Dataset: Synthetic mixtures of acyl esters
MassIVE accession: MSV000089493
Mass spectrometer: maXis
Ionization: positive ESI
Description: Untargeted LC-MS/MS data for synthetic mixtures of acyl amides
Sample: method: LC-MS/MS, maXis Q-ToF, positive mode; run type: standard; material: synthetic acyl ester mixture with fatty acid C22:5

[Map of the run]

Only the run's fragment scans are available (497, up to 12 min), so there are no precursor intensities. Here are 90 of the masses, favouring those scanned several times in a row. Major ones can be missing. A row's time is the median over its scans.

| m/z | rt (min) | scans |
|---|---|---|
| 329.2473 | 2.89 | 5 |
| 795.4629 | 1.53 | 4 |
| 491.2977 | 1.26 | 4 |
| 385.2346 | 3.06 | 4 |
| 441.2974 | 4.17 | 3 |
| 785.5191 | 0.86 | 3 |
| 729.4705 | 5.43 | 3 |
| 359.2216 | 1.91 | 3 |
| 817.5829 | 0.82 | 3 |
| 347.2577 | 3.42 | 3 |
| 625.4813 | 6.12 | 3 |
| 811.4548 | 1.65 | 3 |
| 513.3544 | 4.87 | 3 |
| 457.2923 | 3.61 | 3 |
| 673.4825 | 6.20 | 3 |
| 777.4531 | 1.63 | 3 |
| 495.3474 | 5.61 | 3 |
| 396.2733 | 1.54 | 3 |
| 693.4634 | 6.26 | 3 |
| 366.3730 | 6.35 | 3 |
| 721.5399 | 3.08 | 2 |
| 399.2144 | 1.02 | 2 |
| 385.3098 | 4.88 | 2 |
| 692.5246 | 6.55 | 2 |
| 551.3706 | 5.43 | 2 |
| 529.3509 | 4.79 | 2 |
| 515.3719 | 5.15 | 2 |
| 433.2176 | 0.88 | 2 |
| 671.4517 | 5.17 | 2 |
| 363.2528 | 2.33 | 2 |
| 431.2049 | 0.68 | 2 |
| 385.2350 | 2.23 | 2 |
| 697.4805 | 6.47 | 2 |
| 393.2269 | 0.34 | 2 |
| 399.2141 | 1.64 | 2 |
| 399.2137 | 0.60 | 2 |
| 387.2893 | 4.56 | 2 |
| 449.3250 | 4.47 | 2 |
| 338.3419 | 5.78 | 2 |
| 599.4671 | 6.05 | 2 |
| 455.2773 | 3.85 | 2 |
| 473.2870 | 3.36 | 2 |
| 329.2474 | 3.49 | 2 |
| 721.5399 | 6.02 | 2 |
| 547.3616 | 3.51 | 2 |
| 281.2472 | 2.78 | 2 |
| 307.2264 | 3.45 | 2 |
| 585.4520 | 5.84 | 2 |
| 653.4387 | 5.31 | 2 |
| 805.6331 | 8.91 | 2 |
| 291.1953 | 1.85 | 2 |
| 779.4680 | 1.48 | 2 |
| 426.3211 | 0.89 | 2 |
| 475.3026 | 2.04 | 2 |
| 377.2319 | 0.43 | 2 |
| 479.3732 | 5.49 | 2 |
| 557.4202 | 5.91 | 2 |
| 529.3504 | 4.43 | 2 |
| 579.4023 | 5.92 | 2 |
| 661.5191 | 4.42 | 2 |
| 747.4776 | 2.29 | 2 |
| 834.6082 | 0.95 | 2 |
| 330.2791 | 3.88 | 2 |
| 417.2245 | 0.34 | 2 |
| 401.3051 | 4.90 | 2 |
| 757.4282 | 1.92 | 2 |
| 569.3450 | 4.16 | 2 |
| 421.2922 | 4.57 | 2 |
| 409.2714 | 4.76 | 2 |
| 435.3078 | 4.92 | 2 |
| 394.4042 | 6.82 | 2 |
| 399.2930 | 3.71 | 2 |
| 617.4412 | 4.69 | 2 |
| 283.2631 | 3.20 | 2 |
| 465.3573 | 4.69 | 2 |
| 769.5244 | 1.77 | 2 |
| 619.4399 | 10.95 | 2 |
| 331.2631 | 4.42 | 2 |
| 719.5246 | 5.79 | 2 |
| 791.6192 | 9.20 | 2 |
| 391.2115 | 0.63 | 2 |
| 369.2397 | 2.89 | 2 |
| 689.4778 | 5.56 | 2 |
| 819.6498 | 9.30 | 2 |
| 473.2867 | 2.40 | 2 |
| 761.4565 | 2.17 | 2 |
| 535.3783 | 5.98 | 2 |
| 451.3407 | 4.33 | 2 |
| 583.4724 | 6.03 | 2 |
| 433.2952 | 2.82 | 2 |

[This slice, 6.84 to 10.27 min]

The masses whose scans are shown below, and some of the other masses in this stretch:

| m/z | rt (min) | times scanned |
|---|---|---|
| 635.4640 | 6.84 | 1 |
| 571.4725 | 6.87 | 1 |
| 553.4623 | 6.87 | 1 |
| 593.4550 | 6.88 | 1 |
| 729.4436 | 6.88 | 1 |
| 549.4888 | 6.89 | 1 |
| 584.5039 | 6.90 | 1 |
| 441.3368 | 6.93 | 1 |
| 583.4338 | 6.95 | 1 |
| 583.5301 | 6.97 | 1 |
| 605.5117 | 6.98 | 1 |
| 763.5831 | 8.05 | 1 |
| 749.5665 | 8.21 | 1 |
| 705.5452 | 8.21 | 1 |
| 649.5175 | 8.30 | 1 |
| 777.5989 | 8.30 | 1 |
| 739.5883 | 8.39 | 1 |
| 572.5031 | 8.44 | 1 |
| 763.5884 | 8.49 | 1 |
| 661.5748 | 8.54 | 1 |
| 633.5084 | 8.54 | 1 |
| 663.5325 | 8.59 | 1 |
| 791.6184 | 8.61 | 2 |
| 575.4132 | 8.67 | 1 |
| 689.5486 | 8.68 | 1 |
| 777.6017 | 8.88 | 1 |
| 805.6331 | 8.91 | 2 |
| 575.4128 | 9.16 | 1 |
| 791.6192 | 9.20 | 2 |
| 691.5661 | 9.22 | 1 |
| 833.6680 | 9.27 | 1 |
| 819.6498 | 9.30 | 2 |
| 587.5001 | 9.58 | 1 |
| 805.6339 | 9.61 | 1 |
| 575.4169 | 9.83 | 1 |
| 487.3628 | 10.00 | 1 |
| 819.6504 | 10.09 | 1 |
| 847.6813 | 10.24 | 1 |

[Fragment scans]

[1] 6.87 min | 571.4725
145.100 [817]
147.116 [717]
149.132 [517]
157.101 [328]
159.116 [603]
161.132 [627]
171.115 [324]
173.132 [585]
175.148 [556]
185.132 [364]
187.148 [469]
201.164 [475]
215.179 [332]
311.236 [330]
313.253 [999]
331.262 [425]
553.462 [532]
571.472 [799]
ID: [M+H]+ of *OCCCCCCCCCCCCCCC(=O)O with * = one 22:5 acyl chain, C37H62O4; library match, given at the level the spectrum supports.
Fragment ions:
149.132: C11H17+
175.148: C13H19+
187.148: C14H19+
201.164: C15H21+
215.179: C16H23+
311.236: C22H31O+
331.262: C22H35O2+
553.462: C37H61O3+ (loss of H2O)
571.472: C37H63O4+ (precursor)

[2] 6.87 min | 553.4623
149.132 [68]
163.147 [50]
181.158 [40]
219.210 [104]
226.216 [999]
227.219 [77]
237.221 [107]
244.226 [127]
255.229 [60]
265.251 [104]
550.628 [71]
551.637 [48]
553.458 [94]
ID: Composition C37H61O3+; not identified further. Another ion of the same compound would help confirm this. Some main peaks are unassigned, so the spectrum may be mixed.

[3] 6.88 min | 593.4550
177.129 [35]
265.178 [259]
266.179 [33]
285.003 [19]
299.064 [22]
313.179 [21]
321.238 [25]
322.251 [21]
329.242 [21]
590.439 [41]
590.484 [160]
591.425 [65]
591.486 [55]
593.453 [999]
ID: Comes out with scan 1, and together they fit one molecule, C37H62O4, as [M+H]+ there and [M+Na]+ here. So this ion is probably C37H62NaO4+.

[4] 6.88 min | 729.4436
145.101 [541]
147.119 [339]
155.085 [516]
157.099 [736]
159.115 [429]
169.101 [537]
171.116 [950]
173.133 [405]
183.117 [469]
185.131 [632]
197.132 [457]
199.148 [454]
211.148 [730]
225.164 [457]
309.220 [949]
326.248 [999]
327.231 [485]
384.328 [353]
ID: Fragments with one fitting formula: 155.085 C12H11+.

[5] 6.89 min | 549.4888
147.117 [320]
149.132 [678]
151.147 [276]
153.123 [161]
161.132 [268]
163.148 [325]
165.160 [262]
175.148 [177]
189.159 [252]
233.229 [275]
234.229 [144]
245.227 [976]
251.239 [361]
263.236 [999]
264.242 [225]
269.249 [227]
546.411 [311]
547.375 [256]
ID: Composition C35H65O4+; not identified further.

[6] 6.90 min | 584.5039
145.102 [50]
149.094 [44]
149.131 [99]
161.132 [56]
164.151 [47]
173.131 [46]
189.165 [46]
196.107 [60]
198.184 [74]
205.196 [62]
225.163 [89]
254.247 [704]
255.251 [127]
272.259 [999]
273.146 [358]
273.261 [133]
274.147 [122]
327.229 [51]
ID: Tentative composition C38H66NO3+. Likely class: Sphingolipids.
Fragment ions:
198.184: C12H24NO+
225.163: C17H21+
254.247: C16H32NO+
272.259: C16H34NO2+
273.146: C17H21O3+
327.229: C22H31O2+

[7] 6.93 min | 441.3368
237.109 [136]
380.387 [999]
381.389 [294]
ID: Tentative composition C29H45O3+. Some main peaks are unassigned, so the spectrum may be mixed.

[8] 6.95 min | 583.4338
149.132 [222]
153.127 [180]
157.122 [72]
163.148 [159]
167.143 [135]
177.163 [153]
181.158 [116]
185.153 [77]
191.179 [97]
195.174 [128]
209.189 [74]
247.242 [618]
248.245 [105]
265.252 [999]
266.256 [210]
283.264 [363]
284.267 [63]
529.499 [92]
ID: Fragments with one fitting formula: 167.143 C11H19O+, 163.148 C12H19+, 157.122 C9H17O2+, 153.127 C10H17O+, 149.132 C11H17+.

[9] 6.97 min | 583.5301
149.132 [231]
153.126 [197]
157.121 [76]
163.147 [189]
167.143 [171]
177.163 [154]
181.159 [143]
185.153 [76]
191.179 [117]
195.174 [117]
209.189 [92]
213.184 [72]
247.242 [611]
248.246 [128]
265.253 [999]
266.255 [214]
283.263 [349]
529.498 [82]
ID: Tentatively 12-(12-hydroxyoctadecanoyloxy)octadecanoic acid, CCCCCCC(O)CCCCCCCCCCC(=O)OC(CCCCCC)CCCCCCCCCCC(=O)O or a related isomer (C36H70O5, [M+H]+).
Ranked candidates for C36H70O5 [M+H]+:
12-(12-hydroxyoctadecanoyloxy)octadecanoic acid, CCCCCCC(O)CCCCCCCCCCC(=O)OC(CCCCCC)CCCCCCCCCCC(=O)O, p=23%
12-(7-hydroxyoctadecanoyloxy)octadecanoic acid, CCCCCCCCCCCC(O)CCCCCC(=O)OC(CCCCCC)CCCCCCCCCCC(=O)O, p=8%
2-(12-hydroxyoctadecanoyloxy)octadecanoic acid, CCCCCCCCCCCCCCCCC(OC(=O)CCCCCCCCCCC(O)CCCCCC)C(=O)O, p=8%
2-(18-hydroxyoctadecanoyloxy)octadecanoic acid, CCCCCCCCCCCCCCCCC(OC(=O)CCCCCCCCCCCCCCCCCO)C(=O)O, p=4%
something else, p=57%
Fragment ions:
149.132: C11H17+
153.126: C10H17O+
157.121: C9H17O2+
163.147: C12H19+
167.143: C11H19O+
177.163: C13H21+
181.159: C12H21O+
185.153: C11H21O2+
191.179: C14H23+
195.174: C13H23O+
209.189: C14H25O+
213.184: C13H25O2+
247.242: C18H31+
265.253: C18H33O+
283.263: C18H35O2+
529.498: C36H65O2+ (loss of 3 H2O)

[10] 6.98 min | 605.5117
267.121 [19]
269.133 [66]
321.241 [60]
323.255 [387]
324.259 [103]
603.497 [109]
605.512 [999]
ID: Comes out with scan 9, and the two masses fit one molecule, C36H70O5, as [M+H]+ there and [M+Na]+ here. Tentatively 12-(12-hydroxyoctadecanoyloxy)octadecanoic acid, CCCCCCC(O)CCCCCCCCCCC(=O)OC(CCCCCC)CCCCCCCCCCC(=O)O or a related isomer (C36H70O5, [M+Na]+). Likely class: Fatty Acyls. Another ion of the same compound would help confirm this.
Fragment ions:
321.241: C20H33O3+
323.255: C18H36NaO3+
605.512: C36H70NaO5+ (precursor)

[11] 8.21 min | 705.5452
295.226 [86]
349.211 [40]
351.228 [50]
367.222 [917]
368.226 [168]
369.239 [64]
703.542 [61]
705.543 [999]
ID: Formula candidates: C39H78O8P+, score 0.28.

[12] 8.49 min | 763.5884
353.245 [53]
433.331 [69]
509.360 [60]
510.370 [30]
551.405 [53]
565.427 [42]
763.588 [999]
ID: Tentative composition C49H79O6+.
Fragment ions:
353.245: C24H33O2+
433.331: C27H45O4+
509.360: C33H49O4+
510.370: C33H50O4+•
551.405: C36H55O4+
763.588: C49H79O6+ (precursor)

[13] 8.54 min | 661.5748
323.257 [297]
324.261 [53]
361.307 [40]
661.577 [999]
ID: Tentative composition C42H77O5+.
Fragment ions:
323.257: C20H35O3+
361.307: C24H41O2+
661.577: C42H77O5+ (precursor)

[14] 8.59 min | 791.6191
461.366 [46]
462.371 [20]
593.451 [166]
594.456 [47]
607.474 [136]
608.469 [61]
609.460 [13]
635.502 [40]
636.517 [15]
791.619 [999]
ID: Tentative composition C51H83O6+.

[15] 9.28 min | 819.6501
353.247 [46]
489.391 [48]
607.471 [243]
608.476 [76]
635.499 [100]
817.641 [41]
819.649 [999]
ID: Tentative composition C53H87O6+.
Fragment ions:
353.247: C24H33O2+
489.391: C31H53O4+
607.471: C40H63O4+
635.499: C42H67O4+
819.649: C53H87O6+ (precursor)

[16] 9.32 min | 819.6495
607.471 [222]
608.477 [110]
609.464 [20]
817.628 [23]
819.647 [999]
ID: Tentative composition C53H87O6+.
Fragment ions:
607.471: C40H63O4+
819.647: C53H87O6+ (precursor)

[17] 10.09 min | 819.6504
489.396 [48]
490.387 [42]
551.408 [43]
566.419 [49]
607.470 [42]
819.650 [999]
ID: Tentative composition C53H87O6+.

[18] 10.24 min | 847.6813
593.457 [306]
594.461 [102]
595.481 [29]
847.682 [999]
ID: Tentative composition C55H91O6+.
Fragment ions:
593.457: C39H61O4+
847.682: C55H91O6+ (precursor)

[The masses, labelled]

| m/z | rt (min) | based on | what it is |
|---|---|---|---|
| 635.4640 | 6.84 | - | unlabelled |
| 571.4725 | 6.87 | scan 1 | probably C37H62O4 [M+H]+ |
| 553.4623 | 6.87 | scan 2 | probably C37H61O3+ (the spectrum may be mixed) |
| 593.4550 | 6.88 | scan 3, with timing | probably [M+Na]+ of the molecule that gives 571.4725 (C37H62O4) |
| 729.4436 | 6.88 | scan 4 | unlabelled |
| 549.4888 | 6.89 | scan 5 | probably C35H65O4+ |
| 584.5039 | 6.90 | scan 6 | tentatively C38H66NO3+ |
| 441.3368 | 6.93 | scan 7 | tentatively C29H45O3+ (the spectrum may be mixed) |
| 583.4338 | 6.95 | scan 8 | unlabelled |
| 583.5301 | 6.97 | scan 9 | tentatively 12-(12-hydroxyoctadecanoyloxy)octadecanoic acid or an isomer, C36H70O5 [M+H]+, usually a lab contaminant |
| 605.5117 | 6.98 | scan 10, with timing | probably [M+Na]+ of the molecule that gives 583.5301 (C36H70O5), usually a lab contaminant |
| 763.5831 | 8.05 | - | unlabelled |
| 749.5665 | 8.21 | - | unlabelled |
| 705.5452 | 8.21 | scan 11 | unlabelled |
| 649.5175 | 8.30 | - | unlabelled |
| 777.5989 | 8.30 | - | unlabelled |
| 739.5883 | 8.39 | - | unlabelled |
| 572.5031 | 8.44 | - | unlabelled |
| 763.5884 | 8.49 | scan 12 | tentatively C49H79O6+ |
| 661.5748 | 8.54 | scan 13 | tentatively C42H77O5+ |
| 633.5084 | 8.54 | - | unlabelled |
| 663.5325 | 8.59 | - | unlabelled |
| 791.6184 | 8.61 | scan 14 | tentatively C51H83O6+ |
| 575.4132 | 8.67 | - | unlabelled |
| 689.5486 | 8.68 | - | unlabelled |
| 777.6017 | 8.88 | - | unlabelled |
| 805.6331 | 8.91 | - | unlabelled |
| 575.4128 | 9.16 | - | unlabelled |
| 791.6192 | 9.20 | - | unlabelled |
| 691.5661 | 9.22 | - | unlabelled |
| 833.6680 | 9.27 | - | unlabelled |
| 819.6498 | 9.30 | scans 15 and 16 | tentatively C53H87O6+ |
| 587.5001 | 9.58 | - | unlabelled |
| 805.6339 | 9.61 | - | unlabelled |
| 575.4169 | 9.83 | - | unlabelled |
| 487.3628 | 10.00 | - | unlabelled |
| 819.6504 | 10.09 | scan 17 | tentatively C53H87O6+ |
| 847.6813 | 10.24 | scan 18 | tentatively C55H91O6+ |

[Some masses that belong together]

- At 6.87 min, 2 masses probably come from one molecule, C37H62O4: 571.4725 [M+H]+ and 593.4550 [M+Na]+.
- At 6.97 min, 2 masses probably come from one molecule, tentatively 12-(12-hydroxyoctadecanoyloxy)octadecanoic acid or an isomer (C36H70O5), usually a lab contaminant: 583.5301 [M+H]+ and 605.5117 [M+Na]+.